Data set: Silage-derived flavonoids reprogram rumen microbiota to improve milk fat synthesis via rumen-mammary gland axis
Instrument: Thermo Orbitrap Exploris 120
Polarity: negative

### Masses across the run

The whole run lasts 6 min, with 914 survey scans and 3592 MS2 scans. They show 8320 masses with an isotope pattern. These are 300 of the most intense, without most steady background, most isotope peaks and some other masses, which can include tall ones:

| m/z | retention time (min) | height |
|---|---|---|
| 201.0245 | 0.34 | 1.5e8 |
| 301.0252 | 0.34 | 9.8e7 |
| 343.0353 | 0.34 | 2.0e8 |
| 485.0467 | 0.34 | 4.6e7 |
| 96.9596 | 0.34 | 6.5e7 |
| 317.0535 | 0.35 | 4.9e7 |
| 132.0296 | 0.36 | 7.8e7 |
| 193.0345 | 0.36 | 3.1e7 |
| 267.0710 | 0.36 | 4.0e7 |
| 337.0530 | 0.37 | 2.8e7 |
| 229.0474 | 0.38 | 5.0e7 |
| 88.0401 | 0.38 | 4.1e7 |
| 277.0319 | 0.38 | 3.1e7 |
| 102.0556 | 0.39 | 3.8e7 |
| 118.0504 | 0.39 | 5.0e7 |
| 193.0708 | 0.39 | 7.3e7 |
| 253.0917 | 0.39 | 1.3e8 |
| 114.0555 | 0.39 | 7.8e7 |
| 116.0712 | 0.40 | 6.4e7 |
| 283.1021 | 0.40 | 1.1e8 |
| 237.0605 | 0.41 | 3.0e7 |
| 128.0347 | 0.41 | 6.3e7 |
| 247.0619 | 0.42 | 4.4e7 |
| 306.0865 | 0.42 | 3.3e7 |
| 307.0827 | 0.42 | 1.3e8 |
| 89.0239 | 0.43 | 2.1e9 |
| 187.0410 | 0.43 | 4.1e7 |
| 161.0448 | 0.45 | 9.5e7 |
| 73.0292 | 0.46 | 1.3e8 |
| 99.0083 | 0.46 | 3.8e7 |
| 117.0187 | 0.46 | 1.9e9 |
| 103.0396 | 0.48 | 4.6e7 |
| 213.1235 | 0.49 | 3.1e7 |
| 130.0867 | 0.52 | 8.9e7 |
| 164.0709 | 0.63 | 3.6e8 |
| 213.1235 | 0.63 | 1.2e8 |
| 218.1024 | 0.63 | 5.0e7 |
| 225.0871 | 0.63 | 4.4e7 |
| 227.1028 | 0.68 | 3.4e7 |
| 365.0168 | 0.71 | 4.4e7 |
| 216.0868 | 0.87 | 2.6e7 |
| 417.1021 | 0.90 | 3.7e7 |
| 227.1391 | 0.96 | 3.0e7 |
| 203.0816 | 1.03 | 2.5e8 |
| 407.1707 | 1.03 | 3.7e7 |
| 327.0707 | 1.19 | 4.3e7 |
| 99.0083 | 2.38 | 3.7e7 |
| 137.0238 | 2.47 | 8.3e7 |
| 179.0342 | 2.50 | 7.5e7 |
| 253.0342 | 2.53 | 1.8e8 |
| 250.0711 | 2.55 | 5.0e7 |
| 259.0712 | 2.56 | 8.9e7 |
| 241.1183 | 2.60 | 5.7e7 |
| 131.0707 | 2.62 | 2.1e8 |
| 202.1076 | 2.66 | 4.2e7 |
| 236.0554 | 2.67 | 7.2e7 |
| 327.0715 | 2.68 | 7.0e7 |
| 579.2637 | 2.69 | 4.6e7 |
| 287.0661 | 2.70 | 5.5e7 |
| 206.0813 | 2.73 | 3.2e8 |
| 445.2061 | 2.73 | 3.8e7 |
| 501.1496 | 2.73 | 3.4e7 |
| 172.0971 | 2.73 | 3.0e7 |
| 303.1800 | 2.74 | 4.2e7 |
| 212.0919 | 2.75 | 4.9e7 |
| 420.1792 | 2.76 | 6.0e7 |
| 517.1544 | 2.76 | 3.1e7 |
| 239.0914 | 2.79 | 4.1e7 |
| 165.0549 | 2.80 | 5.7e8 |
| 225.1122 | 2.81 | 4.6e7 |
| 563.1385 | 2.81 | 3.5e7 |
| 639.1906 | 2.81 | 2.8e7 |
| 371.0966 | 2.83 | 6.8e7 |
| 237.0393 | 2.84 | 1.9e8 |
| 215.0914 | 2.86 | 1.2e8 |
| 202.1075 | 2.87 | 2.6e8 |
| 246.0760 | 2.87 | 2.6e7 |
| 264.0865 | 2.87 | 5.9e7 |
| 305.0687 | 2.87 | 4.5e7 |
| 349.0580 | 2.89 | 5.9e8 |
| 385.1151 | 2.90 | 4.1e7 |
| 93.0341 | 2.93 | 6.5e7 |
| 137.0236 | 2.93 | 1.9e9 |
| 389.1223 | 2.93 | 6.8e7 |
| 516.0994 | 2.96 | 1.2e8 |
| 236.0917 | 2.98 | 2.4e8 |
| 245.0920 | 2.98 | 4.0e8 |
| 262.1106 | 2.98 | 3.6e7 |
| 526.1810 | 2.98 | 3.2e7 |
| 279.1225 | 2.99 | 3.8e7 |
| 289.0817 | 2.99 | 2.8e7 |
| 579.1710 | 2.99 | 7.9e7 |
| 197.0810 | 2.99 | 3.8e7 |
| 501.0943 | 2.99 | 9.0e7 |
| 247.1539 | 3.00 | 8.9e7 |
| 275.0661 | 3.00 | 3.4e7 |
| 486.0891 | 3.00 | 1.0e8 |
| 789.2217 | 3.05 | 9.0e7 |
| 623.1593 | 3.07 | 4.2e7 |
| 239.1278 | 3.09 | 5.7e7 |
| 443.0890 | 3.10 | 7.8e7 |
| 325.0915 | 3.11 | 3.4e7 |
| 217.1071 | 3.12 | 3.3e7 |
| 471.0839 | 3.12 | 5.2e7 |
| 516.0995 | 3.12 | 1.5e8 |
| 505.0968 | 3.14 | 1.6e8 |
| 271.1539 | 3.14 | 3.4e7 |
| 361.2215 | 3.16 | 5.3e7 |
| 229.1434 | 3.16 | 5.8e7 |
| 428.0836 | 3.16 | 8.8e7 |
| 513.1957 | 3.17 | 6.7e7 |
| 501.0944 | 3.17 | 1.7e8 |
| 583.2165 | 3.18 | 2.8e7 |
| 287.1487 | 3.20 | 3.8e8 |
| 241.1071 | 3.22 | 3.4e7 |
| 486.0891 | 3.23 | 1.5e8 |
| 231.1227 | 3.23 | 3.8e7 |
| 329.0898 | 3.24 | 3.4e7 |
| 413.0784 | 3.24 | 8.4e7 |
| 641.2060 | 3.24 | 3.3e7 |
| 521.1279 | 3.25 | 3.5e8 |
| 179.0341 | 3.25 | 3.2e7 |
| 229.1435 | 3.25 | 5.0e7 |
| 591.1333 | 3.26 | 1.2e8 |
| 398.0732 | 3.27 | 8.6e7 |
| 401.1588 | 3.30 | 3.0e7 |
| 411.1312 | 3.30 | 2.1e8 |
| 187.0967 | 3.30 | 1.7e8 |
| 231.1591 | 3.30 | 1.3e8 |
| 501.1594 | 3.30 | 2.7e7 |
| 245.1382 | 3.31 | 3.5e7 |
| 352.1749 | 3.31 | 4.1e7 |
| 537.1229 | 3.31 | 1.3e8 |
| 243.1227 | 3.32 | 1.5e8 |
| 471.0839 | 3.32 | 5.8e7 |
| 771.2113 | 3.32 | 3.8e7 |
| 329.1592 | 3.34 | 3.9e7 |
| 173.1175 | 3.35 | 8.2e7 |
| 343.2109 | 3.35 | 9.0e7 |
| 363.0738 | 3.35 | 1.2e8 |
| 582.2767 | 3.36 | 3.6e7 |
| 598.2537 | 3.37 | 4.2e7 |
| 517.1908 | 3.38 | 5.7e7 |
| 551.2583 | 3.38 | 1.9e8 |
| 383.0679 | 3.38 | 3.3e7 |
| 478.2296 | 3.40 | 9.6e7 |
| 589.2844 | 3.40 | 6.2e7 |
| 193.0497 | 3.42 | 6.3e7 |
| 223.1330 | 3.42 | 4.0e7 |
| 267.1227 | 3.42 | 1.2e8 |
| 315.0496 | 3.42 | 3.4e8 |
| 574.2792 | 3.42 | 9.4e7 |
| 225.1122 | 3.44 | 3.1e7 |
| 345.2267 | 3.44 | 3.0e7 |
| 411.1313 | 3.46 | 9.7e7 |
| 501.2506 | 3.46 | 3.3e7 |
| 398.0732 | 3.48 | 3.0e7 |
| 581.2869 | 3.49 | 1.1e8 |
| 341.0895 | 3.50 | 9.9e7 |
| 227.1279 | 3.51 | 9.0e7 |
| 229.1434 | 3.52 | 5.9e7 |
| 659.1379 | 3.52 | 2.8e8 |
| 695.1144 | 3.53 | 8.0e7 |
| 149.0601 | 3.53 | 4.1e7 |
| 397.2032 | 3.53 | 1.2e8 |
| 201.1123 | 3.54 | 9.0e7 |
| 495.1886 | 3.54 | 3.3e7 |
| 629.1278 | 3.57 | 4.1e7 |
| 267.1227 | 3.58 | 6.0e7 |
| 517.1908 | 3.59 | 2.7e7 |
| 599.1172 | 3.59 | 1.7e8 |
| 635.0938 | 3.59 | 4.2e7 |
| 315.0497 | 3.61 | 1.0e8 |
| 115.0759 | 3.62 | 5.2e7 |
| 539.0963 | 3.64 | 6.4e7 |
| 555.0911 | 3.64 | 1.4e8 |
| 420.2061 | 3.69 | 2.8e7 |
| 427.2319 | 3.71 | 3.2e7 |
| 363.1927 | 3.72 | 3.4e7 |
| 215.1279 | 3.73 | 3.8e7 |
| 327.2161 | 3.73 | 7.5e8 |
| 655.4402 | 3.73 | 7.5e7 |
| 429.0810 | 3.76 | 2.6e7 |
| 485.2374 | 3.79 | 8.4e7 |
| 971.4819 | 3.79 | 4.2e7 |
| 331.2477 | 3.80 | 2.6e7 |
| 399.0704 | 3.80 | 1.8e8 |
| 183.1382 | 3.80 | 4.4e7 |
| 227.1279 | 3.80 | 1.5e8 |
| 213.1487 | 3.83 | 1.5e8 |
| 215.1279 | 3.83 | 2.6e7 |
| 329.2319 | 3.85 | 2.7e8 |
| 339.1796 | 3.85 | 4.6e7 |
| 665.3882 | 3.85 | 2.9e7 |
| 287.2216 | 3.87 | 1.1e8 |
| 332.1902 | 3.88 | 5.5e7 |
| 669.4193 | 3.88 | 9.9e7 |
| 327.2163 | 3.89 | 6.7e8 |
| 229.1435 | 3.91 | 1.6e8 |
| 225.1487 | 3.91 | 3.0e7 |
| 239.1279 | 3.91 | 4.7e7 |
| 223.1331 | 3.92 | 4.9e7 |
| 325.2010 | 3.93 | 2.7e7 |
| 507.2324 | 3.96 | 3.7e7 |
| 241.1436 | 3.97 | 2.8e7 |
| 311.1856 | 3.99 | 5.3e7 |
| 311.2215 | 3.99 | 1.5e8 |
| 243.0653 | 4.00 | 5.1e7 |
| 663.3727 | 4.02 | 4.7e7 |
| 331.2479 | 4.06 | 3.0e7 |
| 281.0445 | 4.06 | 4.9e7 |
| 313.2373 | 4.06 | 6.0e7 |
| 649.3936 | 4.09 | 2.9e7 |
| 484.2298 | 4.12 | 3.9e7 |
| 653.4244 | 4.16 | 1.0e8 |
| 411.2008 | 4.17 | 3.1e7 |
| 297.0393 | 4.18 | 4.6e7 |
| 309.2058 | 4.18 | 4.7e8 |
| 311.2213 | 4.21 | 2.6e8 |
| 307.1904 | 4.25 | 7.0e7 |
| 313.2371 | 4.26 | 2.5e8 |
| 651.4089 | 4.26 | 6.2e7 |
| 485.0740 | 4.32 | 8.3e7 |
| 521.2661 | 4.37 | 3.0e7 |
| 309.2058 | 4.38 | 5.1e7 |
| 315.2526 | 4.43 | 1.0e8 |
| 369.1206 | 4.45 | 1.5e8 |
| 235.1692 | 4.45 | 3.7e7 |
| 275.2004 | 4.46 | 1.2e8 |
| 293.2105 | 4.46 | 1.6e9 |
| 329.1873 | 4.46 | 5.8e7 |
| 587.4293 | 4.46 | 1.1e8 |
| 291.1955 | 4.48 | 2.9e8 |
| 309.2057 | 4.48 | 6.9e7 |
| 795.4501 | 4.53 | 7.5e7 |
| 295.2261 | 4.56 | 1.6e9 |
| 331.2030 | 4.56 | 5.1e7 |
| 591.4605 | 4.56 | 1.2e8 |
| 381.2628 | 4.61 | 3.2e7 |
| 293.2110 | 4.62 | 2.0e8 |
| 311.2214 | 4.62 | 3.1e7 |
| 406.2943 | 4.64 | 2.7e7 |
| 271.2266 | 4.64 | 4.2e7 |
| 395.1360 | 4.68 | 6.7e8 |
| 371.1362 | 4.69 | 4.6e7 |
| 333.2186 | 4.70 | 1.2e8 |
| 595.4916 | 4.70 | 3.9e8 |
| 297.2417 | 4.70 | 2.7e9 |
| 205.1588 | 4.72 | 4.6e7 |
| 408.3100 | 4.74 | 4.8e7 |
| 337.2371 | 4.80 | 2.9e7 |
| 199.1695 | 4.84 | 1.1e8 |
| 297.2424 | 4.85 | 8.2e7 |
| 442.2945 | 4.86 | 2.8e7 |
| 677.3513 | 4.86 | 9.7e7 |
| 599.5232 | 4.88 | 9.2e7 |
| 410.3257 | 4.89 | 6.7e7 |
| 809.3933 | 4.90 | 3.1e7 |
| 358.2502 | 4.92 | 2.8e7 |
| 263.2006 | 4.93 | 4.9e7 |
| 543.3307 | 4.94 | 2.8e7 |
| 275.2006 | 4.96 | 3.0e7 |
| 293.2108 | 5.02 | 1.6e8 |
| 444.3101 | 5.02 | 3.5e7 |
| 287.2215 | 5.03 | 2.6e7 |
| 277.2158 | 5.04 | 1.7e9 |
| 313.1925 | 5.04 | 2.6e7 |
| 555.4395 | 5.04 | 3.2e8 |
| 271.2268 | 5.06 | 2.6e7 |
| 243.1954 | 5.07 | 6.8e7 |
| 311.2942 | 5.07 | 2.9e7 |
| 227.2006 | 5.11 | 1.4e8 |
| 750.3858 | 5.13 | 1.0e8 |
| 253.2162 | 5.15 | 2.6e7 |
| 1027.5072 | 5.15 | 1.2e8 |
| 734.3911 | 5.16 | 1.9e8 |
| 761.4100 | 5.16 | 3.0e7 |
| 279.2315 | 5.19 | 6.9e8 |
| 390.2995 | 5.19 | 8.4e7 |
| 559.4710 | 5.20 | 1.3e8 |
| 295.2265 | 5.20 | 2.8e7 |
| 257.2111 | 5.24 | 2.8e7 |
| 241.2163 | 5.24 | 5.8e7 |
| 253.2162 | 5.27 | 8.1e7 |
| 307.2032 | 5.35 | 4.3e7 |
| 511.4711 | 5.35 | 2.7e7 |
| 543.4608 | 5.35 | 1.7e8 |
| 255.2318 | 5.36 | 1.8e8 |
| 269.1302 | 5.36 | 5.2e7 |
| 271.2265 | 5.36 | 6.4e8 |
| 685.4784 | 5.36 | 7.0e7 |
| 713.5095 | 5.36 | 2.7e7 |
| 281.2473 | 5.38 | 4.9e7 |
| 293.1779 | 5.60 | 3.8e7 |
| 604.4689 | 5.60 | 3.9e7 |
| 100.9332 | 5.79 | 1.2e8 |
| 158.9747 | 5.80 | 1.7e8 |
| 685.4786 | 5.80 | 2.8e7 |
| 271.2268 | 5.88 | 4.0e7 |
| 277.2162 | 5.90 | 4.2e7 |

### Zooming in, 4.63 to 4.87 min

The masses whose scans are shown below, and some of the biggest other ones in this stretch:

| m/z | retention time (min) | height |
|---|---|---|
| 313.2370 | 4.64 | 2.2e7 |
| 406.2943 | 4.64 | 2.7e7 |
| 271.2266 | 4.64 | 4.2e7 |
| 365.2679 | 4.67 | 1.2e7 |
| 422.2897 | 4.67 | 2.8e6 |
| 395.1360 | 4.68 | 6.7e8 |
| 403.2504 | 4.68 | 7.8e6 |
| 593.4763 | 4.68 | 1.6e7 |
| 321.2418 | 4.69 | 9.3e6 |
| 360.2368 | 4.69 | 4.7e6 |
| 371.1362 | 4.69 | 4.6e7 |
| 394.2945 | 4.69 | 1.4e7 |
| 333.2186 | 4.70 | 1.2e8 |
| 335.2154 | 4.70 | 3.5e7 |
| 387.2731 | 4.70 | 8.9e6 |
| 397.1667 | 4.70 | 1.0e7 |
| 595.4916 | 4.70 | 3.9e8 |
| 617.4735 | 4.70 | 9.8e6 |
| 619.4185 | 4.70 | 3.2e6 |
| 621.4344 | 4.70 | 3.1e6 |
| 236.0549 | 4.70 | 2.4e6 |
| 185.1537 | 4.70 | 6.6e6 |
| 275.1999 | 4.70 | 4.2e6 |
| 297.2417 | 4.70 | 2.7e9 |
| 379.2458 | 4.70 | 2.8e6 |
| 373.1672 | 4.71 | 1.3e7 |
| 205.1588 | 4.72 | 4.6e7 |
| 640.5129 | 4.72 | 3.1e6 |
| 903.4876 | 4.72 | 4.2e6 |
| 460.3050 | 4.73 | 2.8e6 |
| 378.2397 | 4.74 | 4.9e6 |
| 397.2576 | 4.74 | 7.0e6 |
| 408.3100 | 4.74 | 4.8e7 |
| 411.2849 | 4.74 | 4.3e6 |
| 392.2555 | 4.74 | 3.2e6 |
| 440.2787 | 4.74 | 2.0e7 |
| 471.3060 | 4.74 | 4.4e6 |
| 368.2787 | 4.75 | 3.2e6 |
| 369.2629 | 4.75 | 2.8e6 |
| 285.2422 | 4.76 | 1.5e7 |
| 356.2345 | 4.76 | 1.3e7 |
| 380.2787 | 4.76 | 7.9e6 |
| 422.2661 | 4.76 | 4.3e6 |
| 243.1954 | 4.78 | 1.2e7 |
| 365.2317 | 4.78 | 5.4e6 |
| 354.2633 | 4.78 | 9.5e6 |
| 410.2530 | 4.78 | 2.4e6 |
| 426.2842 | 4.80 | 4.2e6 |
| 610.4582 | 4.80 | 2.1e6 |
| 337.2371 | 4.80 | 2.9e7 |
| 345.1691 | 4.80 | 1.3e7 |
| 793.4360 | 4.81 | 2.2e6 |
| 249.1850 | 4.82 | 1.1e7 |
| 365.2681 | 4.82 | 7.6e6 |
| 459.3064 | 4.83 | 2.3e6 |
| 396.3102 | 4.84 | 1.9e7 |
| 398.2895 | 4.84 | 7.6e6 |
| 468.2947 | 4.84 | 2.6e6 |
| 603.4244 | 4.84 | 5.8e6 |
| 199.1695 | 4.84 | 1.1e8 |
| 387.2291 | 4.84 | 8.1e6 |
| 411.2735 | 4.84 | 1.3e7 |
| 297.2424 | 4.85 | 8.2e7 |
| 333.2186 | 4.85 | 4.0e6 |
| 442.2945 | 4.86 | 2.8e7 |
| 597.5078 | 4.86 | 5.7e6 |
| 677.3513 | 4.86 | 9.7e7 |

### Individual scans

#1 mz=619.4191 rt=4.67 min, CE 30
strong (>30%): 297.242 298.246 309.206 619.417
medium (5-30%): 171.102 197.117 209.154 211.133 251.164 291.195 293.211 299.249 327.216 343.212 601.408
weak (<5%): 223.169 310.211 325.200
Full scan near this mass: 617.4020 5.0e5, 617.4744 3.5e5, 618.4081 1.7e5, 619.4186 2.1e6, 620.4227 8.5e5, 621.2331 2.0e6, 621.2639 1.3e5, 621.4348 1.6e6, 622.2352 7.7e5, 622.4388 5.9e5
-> The ion is C36H59O8-. Confidence 0.93.
Peaks:
171.102 C9H15O3-
197.117 C11H17O3-
209.154 C13H21O2-
211.133 C12H19O3-
223.169 C14H23O2-
251.164 C15H23O3-
291.195 C18H27O3-
293.211 C18H29O3-
297.242 C18H33O3-
309.206 C18H29O4-
327.216 C18H31O5-
343.212 C18H31O6-
601.408 C36H57O7- loss of H2O
619.417 precursor

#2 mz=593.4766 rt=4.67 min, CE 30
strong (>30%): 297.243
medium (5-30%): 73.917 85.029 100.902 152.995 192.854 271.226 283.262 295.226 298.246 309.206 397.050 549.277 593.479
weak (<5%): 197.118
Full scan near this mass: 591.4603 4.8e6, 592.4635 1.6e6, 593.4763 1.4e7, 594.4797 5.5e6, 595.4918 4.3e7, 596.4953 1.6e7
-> The ion is C36H65O6-. Confidence 1.00. Likely class: Fatty Acyls.
Peaks:
85.029 C4H5O2-
197.118 C11H17O3-
283.262 C18H35O2-
295.226 C18H31O3-
297.243 C18H33O3-
309.206 C18H29O4-
593.479 precursor

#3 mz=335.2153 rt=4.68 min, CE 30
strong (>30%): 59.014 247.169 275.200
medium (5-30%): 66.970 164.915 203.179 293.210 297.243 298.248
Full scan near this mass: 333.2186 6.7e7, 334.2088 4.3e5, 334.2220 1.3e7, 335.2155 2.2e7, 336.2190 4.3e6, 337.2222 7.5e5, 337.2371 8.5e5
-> Tentative composition C18H34ClO3-. The selected precursor is its M+2 isotope peak. Confidence 0.78.

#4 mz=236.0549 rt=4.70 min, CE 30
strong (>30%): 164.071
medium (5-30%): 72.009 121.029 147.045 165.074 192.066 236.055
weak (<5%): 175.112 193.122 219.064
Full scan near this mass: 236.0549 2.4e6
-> Tentatively N-(carboxycarbonyl)-phenylalanine, O=C(O)C(=O)NC(Cc1ccccc1)C(=O)O or a related isomer (C11H11NO5, [M-H]-). Confidence 0.52. Likely class: Carboxylic acids and derivatives.
Ranked candidates for C11H11NO5 [M-H]-:
N-(carboxycarbonyl)-phenylalanine, O=C(O)C(=O)NC(Cc1ccccc1)C(=O)O, p=45%
something else, p=55%
Peaks:
72.009 C2H2NO2-
121.029 C7H5O2-
147.045 C9H7O2- loss of C2H3NO3
164.071 C9H10NO2- loss of C2O3
192.066 C10H10NO3- loss of CO2
236.055 precursor

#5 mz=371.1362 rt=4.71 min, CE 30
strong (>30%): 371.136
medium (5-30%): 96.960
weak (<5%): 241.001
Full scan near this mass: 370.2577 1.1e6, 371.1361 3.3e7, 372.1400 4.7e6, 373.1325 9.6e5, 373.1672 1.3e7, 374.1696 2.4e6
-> Ion C14H27O9S-, likely [M-H]- of C14H28O9S; structure open. Confidence 0.99.
Peaks:
96.960 HO4S-
241.001 C6H9O8S-
371.136 precursor

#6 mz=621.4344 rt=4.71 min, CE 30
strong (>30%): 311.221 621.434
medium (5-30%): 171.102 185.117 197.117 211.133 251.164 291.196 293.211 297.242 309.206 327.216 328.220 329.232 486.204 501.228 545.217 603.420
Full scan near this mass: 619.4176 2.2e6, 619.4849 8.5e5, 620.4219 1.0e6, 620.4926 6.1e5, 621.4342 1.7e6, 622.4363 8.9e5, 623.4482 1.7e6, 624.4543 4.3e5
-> Tentative composition C36H61O8-. This ion alone may not settle the call. Confidence 0.64.
Peaks:
171.102 C9H15O3-
185.117 C10H17O3-
197.117 C11H17O3-
211.133 C12H19O3-
251.164 C15H23O3-
291.196 C18H27O3-
293.211 C18H29O3-
297.242 C18H33O3-
309.206 C18H29O4-
311.221 C18H31O4-
327.216 C18H31O5-
329.232 C18H33O5-
621.434 precursor

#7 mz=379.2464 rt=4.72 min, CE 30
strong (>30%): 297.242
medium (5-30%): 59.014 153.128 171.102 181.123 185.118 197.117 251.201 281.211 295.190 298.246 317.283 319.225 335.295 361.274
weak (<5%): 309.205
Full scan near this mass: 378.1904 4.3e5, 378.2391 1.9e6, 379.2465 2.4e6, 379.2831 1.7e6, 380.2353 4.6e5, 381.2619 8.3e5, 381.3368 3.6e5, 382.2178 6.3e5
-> Tentative composition C22H35O5-. Confidence 0.70.
Peaks:
59.014 C2H3O2-
153.128 C10H17O-
171.102 C9H15O3-
181.123 C11H17O2-
185.118 C10H17O3-
197.117 C11H17O3-
251.201 C16H27O2-
281.211 C17H29O3- loss of C5H6O2
295.190 C17H27O4- loss of C5H8O
297.242 C18H33O3- loss of C4H2O2
309.205 C18H29O4- loss of C4H6O

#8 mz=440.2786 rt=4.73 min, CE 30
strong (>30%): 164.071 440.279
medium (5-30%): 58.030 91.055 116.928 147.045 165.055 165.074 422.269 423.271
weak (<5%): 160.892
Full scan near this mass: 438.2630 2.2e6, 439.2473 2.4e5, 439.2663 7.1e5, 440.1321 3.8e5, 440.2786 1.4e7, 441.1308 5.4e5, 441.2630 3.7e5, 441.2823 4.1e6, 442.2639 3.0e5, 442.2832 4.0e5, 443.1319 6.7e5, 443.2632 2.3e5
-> Ion C27H38NO4-, likely [M-H]- of C27H39NO4; structure open. Confidence 0.98. Likely class: Carboxylic acids and derivatives.
Peaks:
58.030 C2H4NO-
91.055 C7H7-
147.045 C9H7O2-
164.071 C9H10NO2-
165.055 C9H9O3-
422.269 C27H36NO3- loss of H2O
440.279 precursor

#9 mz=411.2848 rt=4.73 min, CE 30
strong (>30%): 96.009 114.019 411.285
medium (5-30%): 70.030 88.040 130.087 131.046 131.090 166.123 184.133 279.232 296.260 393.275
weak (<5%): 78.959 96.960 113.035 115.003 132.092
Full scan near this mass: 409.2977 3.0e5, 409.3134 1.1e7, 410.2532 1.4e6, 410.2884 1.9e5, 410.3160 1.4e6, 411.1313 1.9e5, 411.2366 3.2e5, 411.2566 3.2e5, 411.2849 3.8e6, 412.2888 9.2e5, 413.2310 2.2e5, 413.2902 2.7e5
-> Ion C22H39N2O5-, likely [M-H]- of C22H40N2O5; structure open. Confidence 0.99. Likely class: Carboxylic acids and derivatives.
Peaks:
70.030 C3H4NO-
88.040 C3H6NO2-
96.009 C4H2NO2-
113.035 C4H5N2O2-
114.019 C4H4NO3-
115.003 C4H3O4-
130.087 C6H12NO2-
131.046 C4H7N2O3-
166.123 C10H16NO-
184.133 C10H18NO2-
279.232 C18H31O2-
393.275 C22H37N2O4- loss of H2O
411.285 precursor

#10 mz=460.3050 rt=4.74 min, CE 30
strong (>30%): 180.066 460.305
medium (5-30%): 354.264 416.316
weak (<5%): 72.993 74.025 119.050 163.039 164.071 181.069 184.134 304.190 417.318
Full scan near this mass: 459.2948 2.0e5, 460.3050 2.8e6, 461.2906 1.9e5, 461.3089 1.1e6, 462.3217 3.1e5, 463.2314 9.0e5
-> Ion C27H42NO5-, likely [M-H]- of C27H43NO5; structure open. Confidence 0.97. Likely class: Carboxylic acids and derivatives.
Peaks:
72.993 C2HO3-
74.025 C2H4NO2-
119.050 C8H7O-
163.039 C9H7O3-
164.071 C9H10NO2-
180.066 C9H10NO3-
184.134 C10H18NO2-
304.190 C18H26NO3-
354.264 C20H36NO4-
416.316 C26H42NO3- loss of CO2
460.305 precursor

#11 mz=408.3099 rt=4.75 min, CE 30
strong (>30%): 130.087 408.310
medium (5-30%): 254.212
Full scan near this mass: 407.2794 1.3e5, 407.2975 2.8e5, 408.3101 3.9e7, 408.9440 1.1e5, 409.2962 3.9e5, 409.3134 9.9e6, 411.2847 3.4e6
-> Ion C24H42NO4-, likely [M-H]- of C24H43NO4; structure open. Confidence 0.98. Likely class: Carboxylic acids and derivatives.
Peaks:
130.087 C6H12NO2-
254.212 C15H28NO2-
408.310 precursor

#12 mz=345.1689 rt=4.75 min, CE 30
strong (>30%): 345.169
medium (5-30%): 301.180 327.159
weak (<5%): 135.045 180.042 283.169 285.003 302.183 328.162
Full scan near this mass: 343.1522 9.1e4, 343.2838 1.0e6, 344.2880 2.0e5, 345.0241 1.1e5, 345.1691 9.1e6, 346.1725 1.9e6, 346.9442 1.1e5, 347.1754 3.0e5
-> Ion C20H25O5-, likely [M-H]- of C20H26O5; structure open. Confidence 0.98.
Peaks:
135.045 C8H7O2-
283.169 C19H23O2- loss of CH2O3
301.180 C19H25O3- loss of CO2
327.159 C20H23O4- loss of H2O
345.169 precursor

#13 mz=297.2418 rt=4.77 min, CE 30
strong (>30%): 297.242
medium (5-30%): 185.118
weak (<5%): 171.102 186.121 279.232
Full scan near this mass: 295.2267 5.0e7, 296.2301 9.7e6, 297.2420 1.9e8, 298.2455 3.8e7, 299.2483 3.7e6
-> The ion is C18H33O3-. Confidence 1.00. Likely class: Fatty Acyls.
Peaks:
171.102 C9H15O3-
185.118 C10H17O3-
279.232 C18H31O2- loss of H2O
297.242 precursor

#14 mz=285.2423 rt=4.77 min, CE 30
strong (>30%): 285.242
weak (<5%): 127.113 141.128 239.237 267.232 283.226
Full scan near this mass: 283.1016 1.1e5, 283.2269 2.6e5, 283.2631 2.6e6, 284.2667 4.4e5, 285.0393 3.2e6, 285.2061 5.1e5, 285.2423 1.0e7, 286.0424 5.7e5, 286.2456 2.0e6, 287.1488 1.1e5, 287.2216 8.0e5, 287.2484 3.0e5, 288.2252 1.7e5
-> The ion is C17H33O3-. Confidence 1.00. Likely class: Fatty Acyls.
Peaks:
127.113 C8H15O-
141.128 C9H17O-
239.237 C16H31O- loss of CH2O2
267.232 C17H31O2- loss of H2O
285.242 precursor

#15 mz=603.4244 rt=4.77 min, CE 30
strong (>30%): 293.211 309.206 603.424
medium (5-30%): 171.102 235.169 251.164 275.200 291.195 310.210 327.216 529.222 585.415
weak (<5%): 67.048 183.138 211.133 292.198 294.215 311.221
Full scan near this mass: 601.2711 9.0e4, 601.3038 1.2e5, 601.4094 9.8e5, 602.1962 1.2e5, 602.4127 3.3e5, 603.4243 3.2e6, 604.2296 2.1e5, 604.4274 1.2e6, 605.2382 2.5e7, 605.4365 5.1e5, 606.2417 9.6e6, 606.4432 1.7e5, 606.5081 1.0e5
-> The ion is C36H59O7-. Confidence 0.93.
Peaks:
171.102 C9H15O3-
183.138 C11H19O2-
211.133 C12H19O3-
235.169 C15H23O2-
251.164 C15H23O3-
275.200 C18H27O2-
291.195 C18H27O3-
293.211 C18H29O3-
309.206 C18H29O4-
311.221 C18H31O4-
327.216 C18H31O5-
585.415 C36H57O6- loss of H2O
603.424 precursor

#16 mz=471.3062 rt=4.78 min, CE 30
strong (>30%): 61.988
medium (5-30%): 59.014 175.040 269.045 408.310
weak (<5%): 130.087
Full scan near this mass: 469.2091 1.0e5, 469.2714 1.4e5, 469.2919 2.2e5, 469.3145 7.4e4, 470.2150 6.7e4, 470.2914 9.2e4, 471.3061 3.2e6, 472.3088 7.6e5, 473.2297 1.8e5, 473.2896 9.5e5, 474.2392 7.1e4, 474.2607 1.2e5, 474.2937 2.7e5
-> Comes out with scan 9, and together they fit one molecule, C22H40N2O5, as [M-H]- there and [M+CH3COO]- here. From this scan alone: By mass alone: 59.014 C2H3O2-. Formula candidates: C24H43N2O7- 0.40. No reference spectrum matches.

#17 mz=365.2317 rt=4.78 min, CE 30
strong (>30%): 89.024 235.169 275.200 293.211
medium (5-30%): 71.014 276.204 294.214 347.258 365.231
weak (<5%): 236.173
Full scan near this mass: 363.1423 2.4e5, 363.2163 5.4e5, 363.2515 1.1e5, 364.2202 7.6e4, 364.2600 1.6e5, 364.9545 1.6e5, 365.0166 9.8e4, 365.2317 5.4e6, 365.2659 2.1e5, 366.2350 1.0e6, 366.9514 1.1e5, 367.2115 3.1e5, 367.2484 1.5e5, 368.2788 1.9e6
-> The ion is C21H33O5-. Confidence 1.00. Likely class: Fatty Acyls.
Peaks:
71.014 C3H3O2-
89.024 C3H5O3-
235.169 C15H23O2-
275.200 C18H27O2- loss of C3H6O3
293.211 C18H29O3- loss of C3H4O2
365.231 precursor

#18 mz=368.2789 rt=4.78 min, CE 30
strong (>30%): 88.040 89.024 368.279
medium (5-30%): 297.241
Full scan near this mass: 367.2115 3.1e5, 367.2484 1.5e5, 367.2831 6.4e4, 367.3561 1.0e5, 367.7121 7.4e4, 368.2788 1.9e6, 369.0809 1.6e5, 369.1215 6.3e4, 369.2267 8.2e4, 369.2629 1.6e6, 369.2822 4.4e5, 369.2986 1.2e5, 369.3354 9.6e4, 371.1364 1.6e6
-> Ion C21H38NO4-, likely [M-H]- of C21H39NO4; structure open. Confidence 0.99.
Peaks:
88.040 C3H6NO2-
89.024 C3H5O3-
368.279 precursor

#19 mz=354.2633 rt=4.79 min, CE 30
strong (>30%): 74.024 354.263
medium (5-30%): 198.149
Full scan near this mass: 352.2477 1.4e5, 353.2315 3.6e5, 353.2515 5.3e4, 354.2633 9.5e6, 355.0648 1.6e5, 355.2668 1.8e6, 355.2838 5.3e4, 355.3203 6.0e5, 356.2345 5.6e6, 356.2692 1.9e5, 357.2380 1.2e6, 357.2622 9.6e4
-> The ion is C20H36NO4-. Confidence 1.00. Likely class: Carboxylic acids and derivatives.
Peaks:
74.024 C2H4NO2-
198.149 C11H20NO2-
354.263 precursor

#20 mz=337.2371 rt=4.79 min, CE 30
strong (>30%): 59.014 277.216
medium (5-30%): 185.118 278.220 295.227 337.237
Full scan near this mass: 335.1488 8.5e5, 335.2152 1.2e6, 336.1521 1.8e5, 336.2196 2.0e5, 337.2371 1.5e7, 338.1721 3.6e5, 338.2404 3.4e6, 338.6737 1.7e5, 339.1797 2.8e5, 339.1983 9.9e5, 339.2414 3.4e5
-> The ion is C20H33O4-. Confidence 1.00.
Peaks:
59.014 C2H3O2-
185.118 C10H17O3-
277.216 C18H29O2- loss of C2H4O2
295.227 C18H31O3- loss of C2H2O
337.237 precursor

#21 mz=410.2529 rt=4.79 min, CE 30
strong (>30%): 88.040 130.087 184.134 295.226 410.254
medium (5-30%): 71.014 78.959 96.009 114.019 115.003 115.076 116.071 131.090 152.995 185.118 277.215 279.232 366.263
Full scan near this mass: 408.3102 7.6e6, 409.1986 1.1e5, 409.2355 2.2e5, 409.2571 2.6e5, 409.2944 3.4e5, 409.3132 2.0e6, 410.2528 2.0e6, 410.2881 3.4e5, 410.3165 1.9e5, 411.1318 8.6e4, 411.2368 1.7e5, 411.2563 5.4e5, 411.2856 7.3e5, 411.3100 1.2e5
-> Ion C22H36NO6-, likely [M-H]- of C22H37NO6; structure open. Confidence 0.95.
Peaks:
71.014 C3H3O2-
88.040 C3H6NO2-
96.009 C4H2NO2-
114.019 C4H4NO3-
115.003 C4H3O4-
115.076 C6H11O2-
116.071 C5H10NO2-
130.087 C6H12NO2-
184.134 C10H18NO2-
185.118 C10H17O3-
277.215 C18H29O2-
279.232 C18H31O2-
295.226 C18H31O3-
366.263 C21H36NO4- loss of CO2
410.254 precursor

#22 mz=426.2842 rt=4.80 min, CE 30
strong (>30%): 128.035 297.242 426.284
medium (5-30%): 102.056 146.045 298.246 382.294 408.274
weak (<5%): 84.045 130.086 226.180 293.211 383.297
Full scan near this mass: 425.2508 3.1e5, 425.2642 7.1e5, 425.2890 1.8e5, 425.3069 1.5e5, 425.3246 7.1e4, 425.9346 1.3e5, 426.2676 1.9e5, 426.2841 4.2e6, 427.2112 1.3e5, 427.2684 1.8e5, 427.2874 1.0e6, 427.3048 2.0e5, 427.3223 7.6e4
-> The ion is C23H40NO6-. Confidence 1.00. Likely class: Carboxylic acids and derivatives.
Peaks:
84.045 C4H6NO-
102.056 C4H8NO2-
128.035 C5H6NO3-
130.086 C6H12NO2-
146.045 C5H8NO4-
226.180 C13H24NO2-
293.211 C18H29O3-
297.242 C18H33O3-
382.294 C22H40NO4- loss of CO2
408.274 C23H38NO5- loss of H2O
426.284 precursor

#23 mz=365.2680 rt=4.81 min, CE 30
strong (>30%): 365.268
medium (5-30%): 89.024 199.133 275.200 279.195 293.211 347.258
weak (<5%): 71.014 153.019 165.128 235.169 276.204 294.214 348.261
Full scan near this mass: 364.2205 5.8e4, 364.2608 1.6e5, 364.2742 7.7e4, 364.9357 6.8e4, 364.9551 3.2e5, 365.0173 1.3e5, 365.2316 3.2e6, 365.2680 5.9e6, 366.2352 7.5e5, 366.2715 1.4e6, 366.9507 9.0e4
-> Ion C22H37O4-, likely [M-H]- of C22H38O4; structure open. Confidence 0.94.
Peaks:
71.014 C3H3O2-
89.024 C3H5O3-
153.019 C7H5O4-
165.128 C11H17O-
199.133 C11H19O3-
235.169 C15H23O2-
275.200 C18H27O2- loss of C4H10O2
279.195 C17H27O3- loss of C5H10O
293.211 C18H29O3- loss of C4H8O
347.258 C22H35O3- loss of H2O
365.268 precursor

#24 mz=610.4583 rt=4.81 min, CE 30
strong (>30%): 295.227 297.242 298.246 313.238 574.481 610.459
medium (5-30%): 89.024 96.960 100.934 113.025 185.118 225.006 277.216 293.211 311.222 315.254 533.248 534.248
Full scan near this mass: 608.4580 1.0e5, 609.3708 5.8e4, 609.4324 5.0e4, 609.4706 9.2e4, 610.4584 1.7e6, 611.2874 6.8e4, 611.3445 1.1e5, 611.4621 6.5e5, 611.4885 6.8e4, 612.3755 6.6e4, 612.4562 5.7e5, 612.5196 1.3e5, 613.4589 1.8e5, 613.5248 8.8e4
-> Neutral losses: HCl to 574.481. By mass alone: 89.024 C3H5O3-. Possible markers: 89.024 (lactate). No formula scored well. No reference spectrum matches.

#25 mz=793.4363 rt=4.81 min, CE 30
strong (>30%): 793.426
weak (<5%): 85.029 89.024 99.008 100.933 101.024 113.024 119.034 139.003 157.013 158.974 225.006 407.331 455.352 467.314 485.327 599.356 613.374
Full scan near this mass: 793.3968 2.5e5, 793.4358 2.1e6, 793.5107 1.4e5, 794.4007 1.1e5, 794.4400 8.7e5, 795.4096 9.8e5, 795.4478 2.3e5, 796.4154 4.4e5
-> Neutral losses: C6H12O6 to 613.374. By mass alone: 157.013 C6H5O5-, 119.034 C4H7O4-, 113.024 C5H5O3-, 101.024 C4H5O3-, 99.008 C4H3O3-, 89.024 C3H5O3-, 85.029 C4H5O2-. Possible markers: 113.024 (hexuronic acid or hexose fragment), 89.024 (lactate). No formula scored well. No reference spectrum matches. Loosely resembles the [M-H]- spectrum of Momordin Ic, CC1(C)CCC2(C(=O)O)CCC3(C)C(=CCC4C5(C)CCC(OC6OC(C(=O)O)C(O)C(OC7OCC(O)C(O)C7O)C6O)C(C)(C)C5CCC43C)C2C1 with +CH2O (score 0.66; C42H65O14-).

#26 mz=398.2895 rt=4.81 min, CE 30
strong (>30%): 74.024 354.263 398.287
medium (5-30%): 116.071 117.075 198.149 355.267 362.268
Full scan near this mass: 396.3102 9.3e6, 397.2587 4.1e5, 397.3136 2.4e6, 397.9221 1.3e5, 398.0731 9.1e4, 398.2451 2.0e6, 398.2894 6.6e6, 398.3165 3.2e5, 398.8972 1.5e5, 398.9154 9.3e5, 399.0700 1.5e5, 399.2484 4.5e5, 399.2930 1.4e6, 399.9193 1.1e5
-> Ion C22H40NO5-, likely [M-H]- of C22H41NO5; structure open. Confidence 0.99. Likely class: Carboxylic acids and derivatives.
Peaks:
74.024 C2H4NO2-
116.071 C5H10NO2-
198.149 C11H20NO2-
354.263 C20H36NO4- loss of C2H4O
362.268 C22H36NO3- loss of 2 H2O
398.287 precursor

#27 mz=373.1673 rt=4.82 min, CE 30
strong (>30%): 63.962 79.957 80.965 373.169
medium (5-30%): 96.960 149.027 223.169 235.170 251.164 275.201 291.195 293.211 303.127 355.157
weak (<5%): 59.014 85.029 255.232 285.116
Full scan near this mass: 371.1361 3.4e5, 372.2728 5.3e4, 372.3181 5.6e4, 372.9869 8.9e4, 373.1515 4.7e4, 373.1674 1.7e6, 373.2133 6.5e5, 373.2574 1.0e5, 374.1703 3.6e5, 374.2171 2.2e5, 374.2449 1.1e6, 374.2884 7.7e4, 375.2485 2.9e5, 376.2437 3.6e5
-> Ion C18H29O6S-, likely [M-H]- of C18H30O6S; structure open. Confidence 0.99.
Peaks:
59.014 C2H3O2-
80.965 HO3S-
85.029 C4H5O2-
96.960 HO4S-
149.027 C5H9O3S-
223.169 C14H23O2-
235.170 C15H23O2-
251.164 C15H23O3-
275.201 C18H27O2- loss of H2O4S
285.116 C14H21O4S- loss of C4H8O2
291.195 C18H27O3- loss of H2O3S
293.211 C18H29O3- loss of SO3
303.127 C14H23O5S- loss of C4H6O
355.157 C18H27O5S- loss of H2O
373.169 precursor

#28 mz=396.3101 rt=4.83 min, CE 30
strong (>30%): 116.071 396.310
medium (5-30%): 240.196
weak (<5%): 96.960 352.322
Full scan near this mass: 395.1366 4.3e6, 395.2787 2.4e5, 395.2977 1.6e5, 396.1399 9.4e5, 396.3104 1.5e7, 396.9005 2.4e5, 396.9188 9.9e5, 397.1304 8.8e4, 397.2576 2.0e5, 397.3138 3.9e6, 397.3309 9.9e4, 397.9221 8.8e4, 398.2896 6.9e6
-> Ion C23H42NO4-, likely [M-H]- of C23H43NO4; structure open. Confidence 0.99. Likely class: Carboxylic acids and derivatives.
Peaks:
116.071 C5H10NO2-
240.196 C14H26NO2-
396.310 precursor

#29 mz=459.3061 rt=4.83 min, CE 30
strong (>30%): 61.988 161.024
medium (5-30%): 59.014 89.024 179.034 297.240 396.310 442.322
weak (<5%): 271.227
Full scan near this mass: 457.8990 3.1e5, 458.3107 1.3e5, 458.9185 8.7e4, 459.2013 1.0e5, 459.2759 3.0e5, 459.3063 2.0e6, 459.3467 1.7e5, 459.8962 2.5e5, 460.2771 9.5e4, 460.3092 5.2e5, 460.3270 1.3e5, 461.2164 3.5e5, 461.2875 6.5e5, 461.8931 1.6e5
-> Appears at about the same time as scan 28, and the two masses fit one molecule, C23H43NO4, as [M-H]- there and [M+NO3]- here. Without that clue: By mass alone: 89.024 C3H5O3-, 59.014 C2H3O2-. No formula scored well. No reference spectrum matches.

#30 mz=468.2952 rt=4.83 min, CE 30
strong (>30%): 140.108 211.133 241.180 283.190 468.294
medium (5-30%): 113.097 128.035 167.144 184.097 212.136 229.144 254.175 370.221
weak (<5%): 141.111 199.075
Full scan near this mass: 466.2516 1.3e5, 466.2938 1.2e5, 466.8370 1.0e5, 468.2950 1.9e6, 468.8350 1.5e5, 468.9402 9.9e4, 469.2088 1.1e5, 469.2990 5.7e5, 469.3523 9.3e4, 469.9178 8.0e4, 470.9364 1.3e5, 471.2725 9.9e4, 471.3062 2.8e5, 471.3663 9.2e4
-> Ion C25H42NO7-, likely [M-H]- of C25H43NO7; structure open. Confidence 0.78.
Peaks:
113.097 C7H13O-
128.035 C5H6NO3-
140.108 C8H14NO-
167.144 C11H19O-
184.097 C9H14NO3-
199.075 C13H11O2-
211.133 C12H19O3-
229.144 C12H21O4-
241.180 C14H25O3-
254.175 C14H24NO3-
283.190 C16H27O4-
468.294 precursor

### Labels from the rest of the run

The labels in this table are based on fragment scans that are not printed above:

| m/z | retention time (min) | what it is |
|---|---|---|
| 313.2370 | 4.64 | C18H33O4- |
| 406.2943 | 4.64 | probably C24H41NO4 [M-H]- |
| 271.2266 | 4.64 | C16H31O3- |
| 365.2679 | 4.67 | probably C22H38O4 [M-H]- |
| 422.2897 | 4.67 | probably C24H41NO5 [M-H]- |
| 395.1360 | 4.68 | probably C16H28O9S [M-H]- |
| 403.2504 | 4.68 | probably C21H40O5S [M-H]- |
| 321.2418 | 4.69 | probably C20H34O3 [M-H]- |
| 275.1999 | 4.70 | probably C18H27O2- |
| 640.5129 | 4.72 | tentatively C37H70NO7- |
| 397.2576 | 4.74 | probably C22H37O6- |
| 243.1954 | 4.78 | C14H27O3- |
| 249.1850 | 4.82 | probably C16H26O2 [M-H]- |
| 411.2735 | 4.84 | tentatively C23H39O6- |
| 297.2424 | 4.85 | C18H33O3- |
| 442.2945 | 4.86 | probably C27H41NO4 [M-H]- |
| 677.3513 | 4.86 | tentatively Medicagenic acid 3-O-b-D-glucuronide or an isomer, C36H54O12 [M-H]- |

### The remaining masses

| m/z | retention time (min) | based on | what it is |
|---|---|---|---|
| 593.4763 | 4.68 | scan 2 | C36H65O6- |
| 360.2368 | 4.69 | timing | probably [M+NO3]- of the molecule that gives 297.2417 (C18H34O3) |
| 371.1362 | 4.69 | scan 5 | probably C14H28O9S [M-H]- |
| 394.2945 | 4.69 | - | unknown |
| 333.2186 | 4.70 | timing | probably [M+Cl]- of the molecule that gives 297.2417 (C18H34O3) |
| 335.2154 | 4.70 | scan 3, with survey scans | probably an isotope peak of 333.2186 |
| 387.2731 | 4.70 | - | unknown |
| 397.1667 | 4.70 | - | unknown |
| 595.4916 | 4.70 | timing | probably [2M-H]- of the molecule that gives 297.2417 (C18H34O3) |
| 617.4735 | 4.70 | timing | probably [2M+Na-2H]- of the molecule that gives 297.2417 (C18H34O3) |
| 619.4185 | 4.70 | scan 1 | C36H59O8- |
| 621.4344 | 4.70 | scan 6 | tentatively C36H61O8- |
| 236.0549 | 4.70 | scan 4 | tentatively N-(carboxycarbonyl)-phenylalanine or an isomer, C11H11NO5 [M-H]- |
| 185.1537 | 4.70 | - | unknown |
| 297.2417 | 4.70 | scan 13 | C18H33O3-, which with 333.2186, 360.2368, 595.4916 and 617.4735 fits [M-H]- of C18H34O3 |
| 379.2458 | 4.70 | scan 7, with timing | tentatively C22H35O5-, though it may just be [M-H+CH3COONa]- of the molecule that gives 297.2417 (C18H34O3) |
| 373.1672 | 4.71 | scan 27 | probably C18H30O6S [M-H]- |
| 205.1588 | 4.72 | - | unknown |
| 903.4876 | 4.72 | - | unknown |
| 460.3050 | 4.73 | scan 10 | probably C27H43NO5 [M-H]- |
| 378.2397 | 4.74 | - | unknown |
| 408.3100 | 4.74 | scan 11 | probably C24H43NO4 [M-H]- |
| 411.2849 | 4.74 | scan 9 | probably C22H40N2O5 [M-H]- |
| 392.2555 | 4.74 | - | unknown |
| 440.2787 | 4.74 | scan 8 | probably C27H39NO4 [M-H]- |
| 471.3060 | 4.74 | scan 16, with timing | probably [M+NO3]- of the molecule that gives 408.3100 (C24H43NO4) |
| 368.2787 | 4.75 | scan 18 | probably C21H39NO4 [M-H]- |
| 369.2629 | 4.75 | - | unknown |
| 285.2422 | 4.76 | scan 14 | C17H33O3- |
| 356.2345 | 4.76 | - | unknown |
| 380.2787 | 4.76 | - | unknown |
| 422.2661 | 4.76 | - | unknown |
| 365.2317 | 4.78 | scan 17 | C21H33O5- |
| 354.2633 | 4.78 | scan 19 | C20H36NO4- |
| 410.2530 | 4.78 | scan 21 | probably C22H37NO6 [M-H]- |
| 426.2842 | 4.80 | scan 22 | C23H40NO6- |
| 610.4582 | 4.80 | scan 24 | unknown |
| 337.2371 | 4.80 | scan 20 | C20H33O4- |
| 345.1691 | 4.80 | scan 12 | probably C20H26O5 [M-H]- |
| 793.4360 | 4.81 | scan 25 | unknown |
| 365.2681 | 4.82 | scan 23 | probably C22H38O4 [M-H]- |
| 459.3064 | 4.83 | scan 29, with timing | probably [M+NO3]- of the molecule that gives 396.3102 (C23H43NO4) |
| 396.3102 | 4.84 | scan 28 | probably C23H43NO4 [M-H]- |
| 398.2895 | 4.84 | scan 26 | probably C22H41NO5 [M-H]- |
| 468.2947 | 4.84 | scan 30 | probably C25H43NO7 [M-H]- |
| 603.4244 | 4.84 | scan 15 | C36H59O7- |
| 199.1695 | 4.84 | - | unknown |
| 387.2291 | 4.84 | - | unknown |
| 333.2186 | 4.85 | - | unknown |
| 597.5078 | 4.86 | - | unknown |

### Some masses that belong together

- At 4.70 min, 5 masses probably come from one molecule, C18H34O3: 297.2417 [M-H]-, 333.2186 [M+Cl]-, 360.2368 [M+NO3]-, 595.4916 [2M-H]- and 617.4735 [2M+Na-2H]-.
- At 4.74 min, 2 masses probably come from one molecule, C24H43NO4: 408.3100 [M-H]- and 471.3060 [M+NO3]-.
- At 4.84 min, 2 masses probably come from one molecule, C23H43NO4: 396.3102 [M-H]- and 459.3064 [M+NO3]-.